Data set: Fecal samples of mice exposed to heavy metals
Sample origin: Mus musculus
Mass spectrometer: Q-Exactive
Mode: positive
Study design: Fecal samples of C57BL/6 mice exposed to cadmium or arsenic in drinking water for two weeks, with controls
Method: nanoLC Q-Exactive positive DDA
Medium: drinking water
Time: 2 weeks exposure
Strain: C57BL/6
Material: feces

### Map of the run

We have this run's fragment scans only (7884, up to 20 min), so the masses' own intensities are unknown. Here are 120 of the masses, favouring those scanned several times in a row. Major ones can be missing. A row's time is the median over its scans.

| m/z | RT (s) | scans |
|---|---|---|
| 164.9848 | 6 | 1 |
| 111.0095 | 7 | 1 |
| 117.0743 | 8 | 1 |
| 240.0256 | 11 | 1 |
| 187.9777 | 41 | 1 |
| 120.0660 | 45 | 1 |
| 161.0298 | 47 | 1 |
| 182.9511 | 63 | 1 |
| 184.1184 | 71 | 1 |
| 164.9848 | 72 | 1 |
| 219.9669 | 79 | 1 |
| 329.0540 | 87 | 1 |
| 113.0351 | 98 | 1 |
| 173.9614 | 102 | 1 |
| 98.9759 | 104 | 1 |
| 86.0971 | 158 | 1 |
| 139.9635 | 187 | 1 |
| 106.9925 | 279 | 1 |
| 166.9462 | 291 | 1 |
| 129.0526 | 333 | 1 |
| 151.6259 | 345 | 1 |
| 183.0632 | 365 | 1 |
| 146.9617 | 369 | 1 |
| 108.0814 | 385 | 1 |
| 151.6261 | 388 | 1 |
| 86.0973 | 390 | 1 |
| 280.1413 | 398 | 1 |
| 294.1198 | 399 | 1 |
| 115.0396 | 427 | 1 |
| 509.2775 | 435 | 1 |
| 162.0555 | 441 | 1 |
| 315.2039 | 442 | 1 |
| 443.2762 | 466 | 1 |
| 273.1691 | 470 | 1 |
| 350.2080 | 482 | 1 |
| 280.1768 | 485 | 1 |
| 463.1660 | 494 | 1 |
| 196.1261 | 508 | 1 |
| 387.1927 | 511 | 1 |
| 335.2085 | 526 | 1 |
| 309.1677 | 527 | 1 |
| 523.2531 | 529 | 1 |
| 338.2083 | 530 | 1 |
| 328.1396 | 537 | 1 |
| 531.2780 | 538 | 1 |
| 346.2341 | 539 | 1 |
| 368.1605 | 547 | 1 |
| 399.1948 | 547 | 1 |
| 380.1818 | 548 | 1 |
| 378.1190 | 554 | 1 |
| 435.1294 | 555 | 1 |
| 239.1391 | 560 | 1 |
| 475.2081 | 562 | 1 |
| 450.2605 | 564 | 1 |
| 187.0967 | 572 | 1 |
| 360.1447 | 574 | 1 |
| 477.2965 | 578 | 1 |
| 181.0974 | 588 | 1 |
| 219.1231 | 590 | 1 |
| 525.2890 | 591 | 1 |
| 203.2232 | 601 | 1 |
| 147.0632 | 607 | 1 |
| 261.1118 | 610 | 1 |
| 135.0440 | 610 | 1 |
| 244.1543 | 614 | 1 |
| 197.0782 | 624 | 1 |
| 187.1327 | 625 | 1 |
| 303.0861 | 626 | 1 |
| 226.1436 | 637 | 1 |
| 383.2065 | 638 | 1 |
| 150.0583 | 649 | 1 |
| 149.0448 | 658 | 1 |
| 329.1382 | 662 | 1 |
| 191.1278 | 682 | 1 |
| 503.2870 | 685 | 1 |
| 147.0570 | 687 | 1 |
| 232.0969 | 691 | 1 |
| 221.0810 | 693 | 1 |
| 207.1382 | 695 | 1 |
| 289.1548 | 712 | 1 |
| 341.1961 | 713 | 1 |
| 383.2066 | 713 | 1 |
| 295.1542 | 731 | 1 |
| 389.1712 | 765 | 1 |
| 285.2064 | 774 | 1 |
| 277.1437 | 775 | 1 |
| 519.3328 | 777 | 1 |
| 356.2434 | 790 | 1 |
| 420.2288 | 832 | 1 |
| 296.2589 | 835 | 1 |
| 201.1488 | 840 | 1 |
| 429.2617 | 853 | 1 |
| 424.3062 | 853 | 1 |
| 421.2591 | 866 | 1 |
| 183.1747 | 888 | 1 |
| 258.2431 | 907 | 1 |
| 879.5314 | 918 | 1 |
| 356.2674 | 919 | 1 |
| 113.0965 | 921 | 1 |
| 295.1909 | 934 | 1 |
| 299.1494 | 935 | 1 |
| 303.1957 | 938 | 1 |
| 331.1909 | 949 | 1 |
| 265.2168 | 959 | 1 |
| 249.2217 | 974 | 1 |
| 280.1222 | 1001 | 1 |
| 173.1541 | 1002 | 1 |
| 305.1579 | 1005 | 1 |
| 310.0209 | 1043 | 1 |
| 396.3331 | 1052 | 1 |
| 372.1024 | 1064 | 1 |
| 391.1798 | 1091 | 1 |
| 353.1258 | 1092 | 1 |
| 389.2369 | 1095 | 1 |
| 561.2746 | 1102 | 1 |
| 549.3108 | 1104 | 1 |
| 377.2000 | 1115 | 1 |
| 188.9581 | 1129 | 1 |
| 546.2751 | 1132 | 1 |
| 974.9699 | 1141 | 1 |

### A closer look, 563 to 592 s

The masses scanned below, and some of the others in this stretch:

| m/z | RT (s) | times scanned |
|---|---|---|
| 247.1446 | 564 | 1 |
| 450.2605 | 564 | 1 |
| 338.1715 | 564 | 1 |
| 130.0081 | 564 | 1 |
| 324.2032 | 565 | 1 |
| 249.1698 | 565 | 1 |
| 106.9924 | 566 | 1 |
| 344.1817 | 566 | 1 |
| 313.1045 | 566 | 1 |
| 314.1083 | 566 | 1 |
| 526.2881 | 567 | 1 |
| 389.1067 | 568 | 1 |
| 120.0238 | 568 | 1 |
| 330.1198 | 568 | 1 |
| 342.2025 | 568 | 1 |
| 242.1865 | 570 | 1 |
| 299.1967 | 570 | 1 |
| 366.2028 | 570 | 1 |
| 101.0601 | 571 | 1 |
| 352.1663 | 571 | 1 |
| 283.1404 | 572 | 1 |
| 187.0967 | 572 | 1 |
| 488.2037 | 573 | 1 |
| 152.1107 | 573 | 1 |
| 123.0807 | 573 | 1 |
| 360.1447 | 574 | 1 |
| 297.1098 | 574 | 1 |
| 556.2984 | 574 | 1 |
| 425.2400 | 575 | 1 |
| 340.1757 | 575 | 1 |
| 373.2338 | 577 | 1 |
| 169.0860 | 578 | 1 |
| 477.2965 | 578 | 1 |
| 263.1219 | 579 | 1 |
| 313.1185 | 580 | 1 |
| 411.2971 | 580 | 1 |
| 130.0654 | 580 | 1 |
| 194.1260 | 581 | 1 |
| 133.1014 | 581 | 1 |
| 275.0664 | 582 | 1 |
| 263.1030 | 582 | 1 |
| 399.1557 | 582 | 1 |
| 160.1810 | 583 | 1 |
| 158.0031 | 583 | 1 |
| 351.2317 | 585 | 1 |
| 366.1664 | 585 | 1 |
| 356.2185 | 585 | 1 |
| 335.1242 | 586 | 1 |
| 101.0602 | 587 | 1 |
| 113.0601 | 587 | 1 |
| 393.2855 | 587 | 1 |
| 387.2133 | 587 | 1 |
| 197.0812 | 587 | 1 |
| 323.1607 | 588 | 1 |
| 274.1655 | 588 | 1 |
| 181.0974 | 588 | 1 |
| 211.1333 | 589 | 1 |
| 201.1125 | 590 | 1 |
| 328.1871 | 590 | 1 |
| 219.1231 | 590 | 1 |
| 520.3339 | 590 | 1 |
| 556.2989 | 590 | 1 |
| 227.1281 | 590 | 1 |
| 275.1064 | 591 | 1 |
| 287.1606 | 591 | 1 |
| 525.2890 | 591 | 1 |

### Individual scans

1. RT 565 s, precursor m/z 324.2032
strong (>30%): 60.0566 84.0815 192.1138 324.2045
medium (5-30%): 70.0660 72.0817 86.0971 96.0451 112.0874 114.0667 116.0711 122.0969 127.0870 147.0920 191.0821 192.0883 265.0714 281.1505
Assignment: Tentative composition C15H26N5O3+.
Fragment ions: 324.2045: precursor | 281.1505: C12H19N5O3+• | 192.1138: C10H14N3O+ | 192.0883: C8H10N5O+ | 191.0821: C10H11N2O2+ | 147.0920: C9H11N2+ | 127.0870: C6H11N2O+ | 122.0969: C8H12N+ | 116.0711: C5H10NO2+ | 114.0667: C4H8N3O+ | 112.0874: C5H10N3+ | 96.0451: C5H6NO+ | 86.0971: C5H12N+ | 84.0815: C5H10N+ | 72.0817: C4H10N+ | 70.0660: C4H8N+

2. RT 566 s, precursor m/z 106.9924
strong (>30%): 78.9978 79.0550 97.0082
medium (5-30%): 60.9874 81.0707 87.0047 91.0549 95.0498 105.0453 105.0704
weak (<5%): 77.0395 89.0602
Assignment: Reads as aluminium adduct ion (AlCH4O4+).

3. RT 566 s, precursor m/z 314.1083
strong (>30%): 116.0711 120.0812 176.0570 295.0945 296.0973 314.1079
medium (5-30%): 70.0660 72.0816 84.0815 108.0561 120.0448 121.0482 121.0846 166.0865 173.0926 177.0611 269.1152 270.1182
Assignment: [M+H]+ of C14H12N6O3, probably Pteroic acid, Nc1nc(O)c2nc(CNc3ccc(C(=O)O)cc3)cnc2n1. Class: Pteridines and derivatives. What was isolated is the M+1 isotope of that ion.

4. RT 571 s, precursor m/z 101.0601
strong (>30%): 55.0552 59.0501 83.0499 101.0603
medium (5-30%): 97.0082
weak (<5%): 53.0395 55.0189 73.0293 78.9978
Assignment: Ion C5H9O2+, likely [M+H]+ of C5H8O2; structure open. Class: Lactones.
Chance of each structure for C5H8O2 [M+H]+: 47% 5-valerolactone, O=C1CCCCO1 | 9% pent-2-enoic acid, CCC=CC(=O)O | 5% 4-ethyloxetan-2-one, CCC1CC(=O)O1 | 39% something else
Fragment ions: 101.0603: precursor | 83.0499: C5H7O+ | 59.0501: C3H7O+ | 55.0552: C4H7+

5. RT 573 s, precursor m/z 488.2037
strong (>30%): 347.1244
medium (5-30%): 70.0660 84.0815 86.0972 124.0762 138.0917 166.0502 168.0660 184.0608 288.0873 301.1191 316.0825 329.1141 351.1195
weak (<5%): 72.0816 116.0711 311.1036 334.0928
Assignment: Small ions: 86.0972 C5H12N+, 84.0815 C5H10N+, 70.0660 C4H8N+. Formula candidates: C24H30N3O8+, score 0.14. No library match.

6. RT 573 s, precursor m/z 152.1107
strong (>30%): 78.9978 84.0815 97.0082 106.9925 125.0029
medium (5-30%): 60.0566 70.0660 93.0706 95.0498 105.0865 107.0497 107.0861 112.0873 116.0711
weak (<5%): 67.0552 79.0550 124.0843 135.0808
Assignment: No formula scored well. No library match.

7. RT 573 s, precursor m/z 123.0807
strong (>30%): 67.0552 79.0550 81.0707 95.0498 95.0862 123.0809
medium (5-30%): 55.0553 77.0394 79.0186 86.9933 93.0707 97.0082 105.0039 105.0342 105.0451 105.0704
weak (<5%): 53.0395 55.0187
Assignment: Ion formula C8H11O+; adduct and structure open.
Fragment ions: 123.0809: precursor | 105.0704: C8H9+ | 95.0862: C7H11+ | 95.0498: C6H7O+ | 93.0707: C7H9+ | 81.0707: C6H9+ | 79.0550: C6H7+ | 79.0186: C5H3O+ | 77.0394: C6H5+ | 67.0552: C5H7+ | 55.0553: C4H7+

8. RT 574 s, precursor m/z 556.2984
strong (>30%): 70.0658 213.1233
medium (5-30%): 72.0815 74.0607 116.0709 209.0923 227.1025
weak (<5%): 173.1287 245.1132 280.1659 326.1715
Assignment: Ion formula C25H42N5O9+; adduct and structure open. Class: Polypeptides.
Fragment ions: 227.1025: C8H13N5O3+• | 209.0923: C10H13N2O3+ | 116.0709: C5H10NO2+ | 74.0607: C3H8NO+ | 72.0815: C4H10N+ | 70.0658: C4H8N+

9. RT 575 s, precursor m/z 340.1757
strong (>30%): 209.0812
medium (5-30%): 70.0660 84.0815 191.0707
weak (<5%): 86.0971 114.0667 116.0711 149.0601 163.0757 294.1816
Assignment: Ion formula C17H26NO6+; adduct and structure open.
Fragment ions: 209.0812: C11H13O4+ | 191.0707: C11H11O3+ | 149.0601: C9H9O2+ | 86.0971: C5H12N+ | 84.0815: C5H10N+ | 70.0660: C4H8N+

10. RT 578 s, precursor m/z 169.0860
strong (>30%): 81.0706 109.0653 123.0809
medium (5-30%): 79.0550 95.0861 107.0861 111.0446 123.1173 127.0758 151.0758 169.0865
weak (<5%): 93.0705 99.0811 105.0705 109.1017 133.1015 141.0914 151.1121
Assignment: Ion formula C9H13O3+; adduct and structure open. Possibly formed in the source.
Fragment ions: 169.0865: precursor | 151.0758: C9H11O2+ | 127.0758: C7H11O2+ | 123.0809: C8H11O+ | 111.0446: C6H7O2+ | 109.0653: C7H9O+ | 107.0861: C8H11+ | 95.0861: C7H11+ | 93.0705: C7H9+ | 81.0706: C6H9+ | 79.0550: C6H7+

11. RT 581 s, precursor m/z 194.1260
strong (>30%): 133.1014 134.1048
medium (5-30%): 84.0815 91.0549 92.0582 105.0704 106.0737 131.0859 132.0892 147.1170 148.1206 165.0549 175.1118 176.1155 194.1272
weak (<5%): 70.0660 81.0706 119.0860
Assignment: Mass differences fit C2H4O2 to 134.1048. Small ions: 84.0815 C5H10N+. No formula scored well. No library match.

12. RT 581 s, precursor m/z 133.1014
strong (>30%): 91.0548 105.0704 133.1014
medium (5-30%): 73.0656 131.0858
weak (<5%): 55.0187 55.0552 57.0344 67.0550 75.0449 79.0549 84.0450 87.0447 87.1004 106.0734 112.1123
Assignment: Ion formula C10H13+; adduct and structure open.
Fragment ions: 133.1014: precursor | 105.0704: C8H9+ | 91.0548: C7H7+ | 55.0552: C4H7+

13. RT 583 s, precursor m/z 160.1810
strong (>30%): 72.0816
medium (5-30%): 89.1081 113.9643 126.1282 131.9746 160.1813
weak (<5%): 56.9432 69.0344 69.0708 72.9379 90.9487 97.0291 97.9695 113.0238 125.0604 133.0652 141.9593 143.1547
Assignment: Ion formula C8H22N3+; adduct and structure open. Class: Organonitrogen compounds.
Fragment ions: 160.1813: precursor | 143.1547: C8H19N2+ | 89.1081: C4H13N2+ | 72.0816: C4H10N+

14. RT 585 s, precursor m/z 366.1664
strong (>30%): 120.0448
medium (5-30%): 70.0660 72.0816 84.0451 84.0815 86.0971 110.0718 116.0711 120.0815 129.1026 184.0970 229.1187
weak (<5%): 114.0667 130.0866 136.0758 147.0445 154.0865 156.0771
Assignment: Tentative composition C17H24N3O6+.
Fragment ions: 229.1187: C10H17N2O4+ | 184.0970: C9H14NO3+ | 154.0865: C8H12NO2+ | 147.0445: C9H7O2+ | 130.0866: C6H12NO2+ | 129.1026: C6H13N2O+ | 120.0815: C8H10N+ | 120.0448: C7H6NO+ | 116.0711: C5H10NO2+ | 110.0718: C5H8N3+ | 86.0971: C5H12N+ | 84.0815: C5H10N+ | 84.0451: C4H6NO+ | 72.0816: C4H10N+ | 70.0660: C4H8N+

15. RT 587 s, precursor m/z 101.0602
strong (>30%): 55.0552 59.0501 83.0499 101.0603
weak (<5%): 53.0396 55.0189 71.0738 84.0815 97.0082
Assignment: Ion C5H9O2+, likely [M+H]+ of C5H8O2; structure open. Class: Lactones.
Chance of each structure for C5H8O2 [M+H]+: 47% 5-valerolactone, O=C1CCCCO1 | 9% pent-2-enoic acid, CCC=CC(=O)O | 5% 4-ethyloxetan-2-one, CCC1CC(=O)O1 | 39% something else
Fragment ions: 101.0603: precursor | 83.0499: C5H7O+ | 59.0501: C3H7O+ | 55.0552: C4H7+

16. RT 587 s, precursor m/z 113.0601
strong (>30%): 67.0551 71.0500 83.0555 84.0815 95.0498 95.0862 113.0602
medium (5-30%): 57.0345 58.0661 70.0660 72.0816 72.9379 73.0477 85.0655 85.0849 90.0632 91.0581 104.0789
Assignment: Mass differences fit H2O to 95.0498, CO to 85.0655, C2H2O to 71.0500, CH2O2 to 67.0551. Small ions: 95.0498 C6H7O+, 85.0655 C5H9O+, 71.0500 C4H7O+, 67.0551 C5H7+, 57.0345 C3H5O+. No formula scored well. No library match.

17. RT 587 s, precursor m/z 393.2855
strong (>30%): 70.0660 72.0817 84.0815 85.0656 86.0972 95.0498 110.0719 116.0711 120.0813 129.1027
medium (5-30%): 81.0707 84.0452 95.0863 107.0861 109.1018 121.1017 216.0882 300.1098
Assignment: Small ions: 121.1017 C9H13+, 120.0813 C8H10N+, 116.0711 C5H10NO2+, 109.1018 C8H13+, 107.0861 C8H11+, 95.0863 C7H11+, 95.0498 C6H7O+, 86.0972 C5H12N+, 85.0656 C5H9O+, 84.0815 C5H10N+, 84.0452 C4H6NO+, 81.0707 C6H9+, 72.0817 C4H10N+, 70.0660 C4H8N+. Possible markers: 120.0813 (phenylalanine immonium), 86.0972 (leucine or isoleucine immonium), 84.0815 (lysine or pipecolate immonium). No formula scored well. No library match.

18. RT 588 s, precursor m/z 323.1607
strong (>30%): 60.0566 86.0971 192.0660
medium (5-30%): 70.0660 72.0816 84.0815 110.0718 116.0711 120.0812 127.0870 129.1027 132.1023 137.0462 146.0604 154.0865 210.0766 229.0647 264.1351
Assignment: Ion C16H23N2O5+, likely [M+H]+ of C16H22N2O5; structure open.
Fragment ions: 210.0766: C10H12NO4+ | 192.0660: C10H10NO3+ | 154.0865: C8H12NO2+ | 146.0604: C9H8NO+ | 132.1023: C6H14NO2+ | 129.1027: C6H13N2O+ | 127.0870: C6H11N2O+ | 120.0812: C8H10N+ | 116.0711: C5H10NO2+ | 86.0971: C5H12N+ | 84.0815: C5H10N+ | 72.0816: C4H10N+ | 70.0660: C4H8N+

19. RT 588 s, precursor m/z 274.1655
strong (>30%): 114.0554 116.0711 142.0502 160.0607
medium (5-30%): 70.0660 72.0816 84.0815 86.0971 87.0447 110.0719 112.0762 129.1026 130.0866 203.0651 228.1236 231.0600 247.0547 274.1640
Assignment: Ion C13H24NO5+, likely [M+H]+ of C13H23NO5; structure open.
Fragment ions: 274.1640: precursor | 228.1236: C11H18NO4+ | 160.0607: C6H10NO4+ | 142.0502: C6H8NO3+ | 130.0866: C6H12NO2+ | 116.0711: C5H10NO2+ | 114.0554: C5H8NO2+ | 112.0762: C6H10NO+ | 87.0447: C4H7O2+ | 86.0971: C5H12N+ | 84.0815: C5H10N+ | 72.0816: C4H10N+ | 70.0660: C4H8N+

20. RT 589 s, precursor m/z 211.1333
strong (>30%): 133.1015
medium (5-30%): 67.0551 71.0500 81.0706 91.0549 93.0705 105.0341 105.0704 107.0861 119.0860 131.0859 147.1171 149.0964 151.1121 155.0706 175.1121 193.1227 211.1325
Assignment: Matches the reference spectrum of Jasmonic acid. Formula C12H18O3, ion [M+H]+, structure CCC=CCC1C(=O)CCC1CC(=O)O. (Lipids and lipid-like molecules > Fatty Acyls).
Fragment ions: 211.1325: precursor | 193.1227: C12H17O2+ | 175.1121: C12H15O+ | 155.0706: C8H11O3+ (piece *CC1C(=O)CCC1CC(=O)O) | 151.1121: C10H15O+ (piece *C1CCC(=O)C1CC=CCC) | 149.0964: C10H13O+ | 147.1171: C11H15+ | 133.1015: C10H13+ | 131.0859: C10H11+ | 119.0860: C9H11+ | 107.0861: C8H11+ | 105.0704: C8H9+ | 93.0705: C7H9+ | 91.0549: C7H7+ | 81.0706: C6H9+ | 71.0500: C4H7O+ | 67.0551: C5H7+

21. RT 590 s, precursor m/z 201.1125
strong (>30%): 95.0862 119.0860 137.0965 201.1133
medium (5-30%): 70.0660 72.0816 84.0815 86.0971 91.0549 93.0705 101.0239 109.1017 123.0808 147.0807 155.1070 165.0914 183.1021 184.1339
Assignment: Precursor ion composition C10H17O4+; no structure assigned.
Fragment ions: 201.1133: precursor | 183.1021: C10H15O3+ | 165.0914: C10H13O2+ | 155.1070: C9H15O2+ | 147.0807: C10H11O+ | 137.0965: C9H13O+ | 123.0808: C8H11O+ | 119.0860: C9H11+ | 109.1017: C8H13+ | 101.0239: C4H5O3+ | 95.0862: C7H11+ | 93.0705: C7H9+ | 91.0549: C7H7+

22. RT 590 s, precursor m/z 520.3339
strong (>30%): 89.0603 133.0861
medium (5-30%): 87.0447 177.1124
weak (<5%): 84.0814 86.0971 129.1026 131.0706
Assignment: Putatively undecaethylene glycol (C22H46O12, [M+NH4]+): C(COCCO)OCCOCCOCCOCCOCCOCCOCCOCCOCCO. Class: Organic oxygen compounds > Organooxygen compounds.
Fragment ions: 177.1124: C8H17O4+ (piece *CCOCCOCCOCCO) | 133.0861: C6H13O3+ (piece *CCOCCOCCO) | 131.0706: C6H11O3+ | 89.0603: C4H9O2+ (piece *CCOCCO) | 87.0447: C4H7O2+

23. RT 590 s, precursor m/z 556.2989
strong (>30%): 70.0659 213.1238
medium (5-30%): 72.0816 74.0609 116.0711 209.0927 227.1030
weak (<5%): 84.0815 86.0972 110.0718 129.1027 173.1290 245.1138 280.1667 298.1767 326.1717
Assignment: Ion formula C25H42N5O9+; adduct and structure open. Class: Polypeptides.
Fragment ions: 227.1030: C10H15N2O4+ | 213.1238: C10H17N2O3+ | 209.0927: C10H13N2O3+ | 116.0711: C5H10NO2+ | 86.0972: C5H12N+ | 74.0609: C3H8NO+ | 72.0816: C4H10N+ | 70.0659: C4H8N+

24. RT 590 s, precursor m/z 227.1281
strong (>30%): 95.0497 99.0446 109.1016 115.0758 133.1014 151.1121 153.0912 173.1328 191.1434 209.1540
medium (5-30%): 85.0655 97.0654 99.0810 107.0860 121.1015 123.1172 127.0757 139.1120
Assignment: Ion C12H19O4+, likely [M+H]+ of C12H18O4; structure open.
Fragment ions: 153.0912: C9H13O2+ | 151.1121: C10H15O+ | 139.1120: C9H15O+ | 133.1014: C10H13+ | 127.0757: C7H11O2+ | 123.1172: C9H15+ | 121.1015: C9H13+ | 115.0758: C6H11O2+ | 109.1016: C8H13+ | 107.0860: C8H11+ | 99.0810: C6H11O+ | 99.0446: C5H7O2+ | 97.0654: C6H9O+ | 95.0497: C6H7O+ | 85.0655: C5H9O+

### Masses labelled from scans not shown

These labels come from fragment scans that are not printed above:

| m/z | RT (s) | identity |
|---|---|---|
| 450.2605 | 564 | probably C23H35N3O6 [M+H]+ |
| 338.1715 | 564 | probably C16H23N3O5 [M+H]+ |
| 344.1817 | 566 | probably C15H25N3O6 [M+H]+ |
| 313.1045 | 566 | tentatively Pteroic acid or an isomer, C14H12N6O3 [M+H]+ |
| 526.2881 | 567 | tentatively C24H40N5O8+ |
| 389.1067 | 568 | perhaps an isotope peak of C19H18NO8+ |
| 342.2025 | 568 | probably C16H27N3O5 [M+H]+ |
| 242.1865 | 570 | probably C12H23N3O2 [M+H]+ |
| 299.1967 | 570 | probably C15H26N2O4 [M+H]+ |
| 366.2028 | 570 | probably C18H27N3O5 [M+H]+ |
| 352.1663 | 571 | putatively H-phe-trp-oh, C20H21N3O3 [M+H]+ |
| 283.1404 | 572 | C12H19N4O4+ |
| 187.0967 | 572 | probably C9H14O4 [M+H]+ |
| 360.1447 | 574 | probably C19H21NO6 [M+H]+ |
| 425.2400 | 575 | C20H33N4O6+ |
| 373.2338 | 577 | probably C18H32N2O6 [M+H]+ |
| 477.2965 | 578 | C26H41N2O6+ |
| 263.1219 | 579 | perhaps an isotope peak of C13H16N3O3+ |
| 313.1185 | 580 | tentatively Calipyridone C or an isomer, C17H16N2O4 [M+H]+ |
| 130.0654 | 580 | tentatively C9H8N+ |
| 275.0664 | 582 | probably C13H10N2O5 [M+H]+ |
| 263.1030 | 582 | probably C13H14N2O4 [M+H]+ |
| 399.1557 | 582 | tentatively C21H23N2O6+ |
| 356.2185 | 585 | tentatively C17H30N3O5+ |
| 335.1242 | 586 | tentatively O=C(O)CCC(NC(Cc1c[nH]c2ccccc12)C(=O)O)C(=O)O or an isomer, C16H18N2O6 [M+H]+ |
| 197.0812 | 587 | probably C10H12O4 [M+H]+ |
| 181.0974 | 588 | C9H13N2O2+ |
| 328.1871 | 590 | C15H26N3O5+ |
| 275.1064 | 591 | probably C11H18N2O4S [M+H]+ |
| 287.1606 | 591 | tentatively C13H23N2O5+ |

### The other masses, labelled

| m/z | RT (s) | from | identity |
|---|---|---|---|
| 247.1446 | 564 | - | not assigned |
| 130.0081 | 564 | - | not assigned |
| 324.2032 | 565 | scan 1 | tentatively C15H26N5O3+ |
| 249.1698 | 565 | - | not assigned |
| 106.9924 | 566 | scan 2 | probably an aluminium adduct ion |
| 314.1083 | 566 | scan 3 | perhaps an isotope peak of C14H13N6O3+ |
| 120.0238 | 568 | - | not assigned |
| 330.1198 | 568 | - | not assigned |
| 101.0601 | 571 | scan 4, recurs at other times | probably C5H8O2 [M+H]+ (perhaps background, or a peak's tail) |
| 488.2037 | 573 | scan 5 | not assigned |
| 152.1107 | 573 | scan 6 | not assigned |
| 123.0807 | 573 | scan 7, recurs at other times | C8H11O+ (perhaps background, or a peak's tail) |
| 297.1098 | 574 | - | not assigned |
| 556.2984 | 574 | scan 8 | C25H42N5O9+ |
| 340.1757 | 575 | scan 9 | C17H26NO6+ |
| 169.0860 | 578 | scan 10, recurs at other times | C9H13O3+ (perhaps background, or a peak's tail) |
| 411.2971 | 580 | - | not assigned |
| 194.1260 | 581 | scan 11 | not assigned |
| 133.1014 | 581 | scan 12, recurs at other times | C10H13+ (perhaps background, or a peak's tail) |
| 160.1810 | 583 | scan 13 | C8H22N3+ |
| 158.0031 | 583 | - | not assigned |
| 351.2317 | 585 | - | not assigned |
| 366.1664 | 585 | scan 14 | tentatively C17H24N3O6+ |
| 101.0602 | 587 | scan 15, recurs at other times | probably C5H8O2 [M+H]+ (perhaps background, or a peak's tail) |
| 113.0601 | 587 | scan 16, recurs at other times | not assigned (perhaps background, or a peak's tail) |
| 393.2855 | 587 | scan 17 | not assigned |
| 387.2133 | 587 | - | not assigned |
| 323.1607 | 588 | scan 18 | probably C16H22N2O5 [M+H]+ |
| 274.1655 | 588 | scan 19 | probably C13H23NO5 [M+H]+ |
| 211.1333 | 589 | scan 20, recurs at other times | putatively Jasmonic acid, C12H18O3 [M+H]+ (perhaps background, or a peak's tail) |
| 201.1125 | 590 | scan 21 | C10H17O4+ |
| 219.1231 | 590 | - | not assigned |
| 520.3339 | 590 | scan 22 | putatively undecaethylene glycol, C22H46O12 [M+NH4]+, usually a lab contaminant |
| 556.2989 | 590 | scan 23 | C25H42N5O9+ |
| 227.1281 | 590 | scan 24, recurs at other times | probably C12H18O4 [M+H]+ (perhaps background, or a peak's tail) |
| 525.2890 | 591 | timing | probably [M+Na]+ of the molecule that gives 520.3339 (putatively undecaethylene glycol), usually a lab contaminant |

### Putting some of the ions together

- At 590 s, 2 masses probably come from one molecule, putatively undecaethylene glycol (C22H46O12), usually a lab contaminant: 520.3339 [M+NH4]+ and 525.2890 [M+Na]+.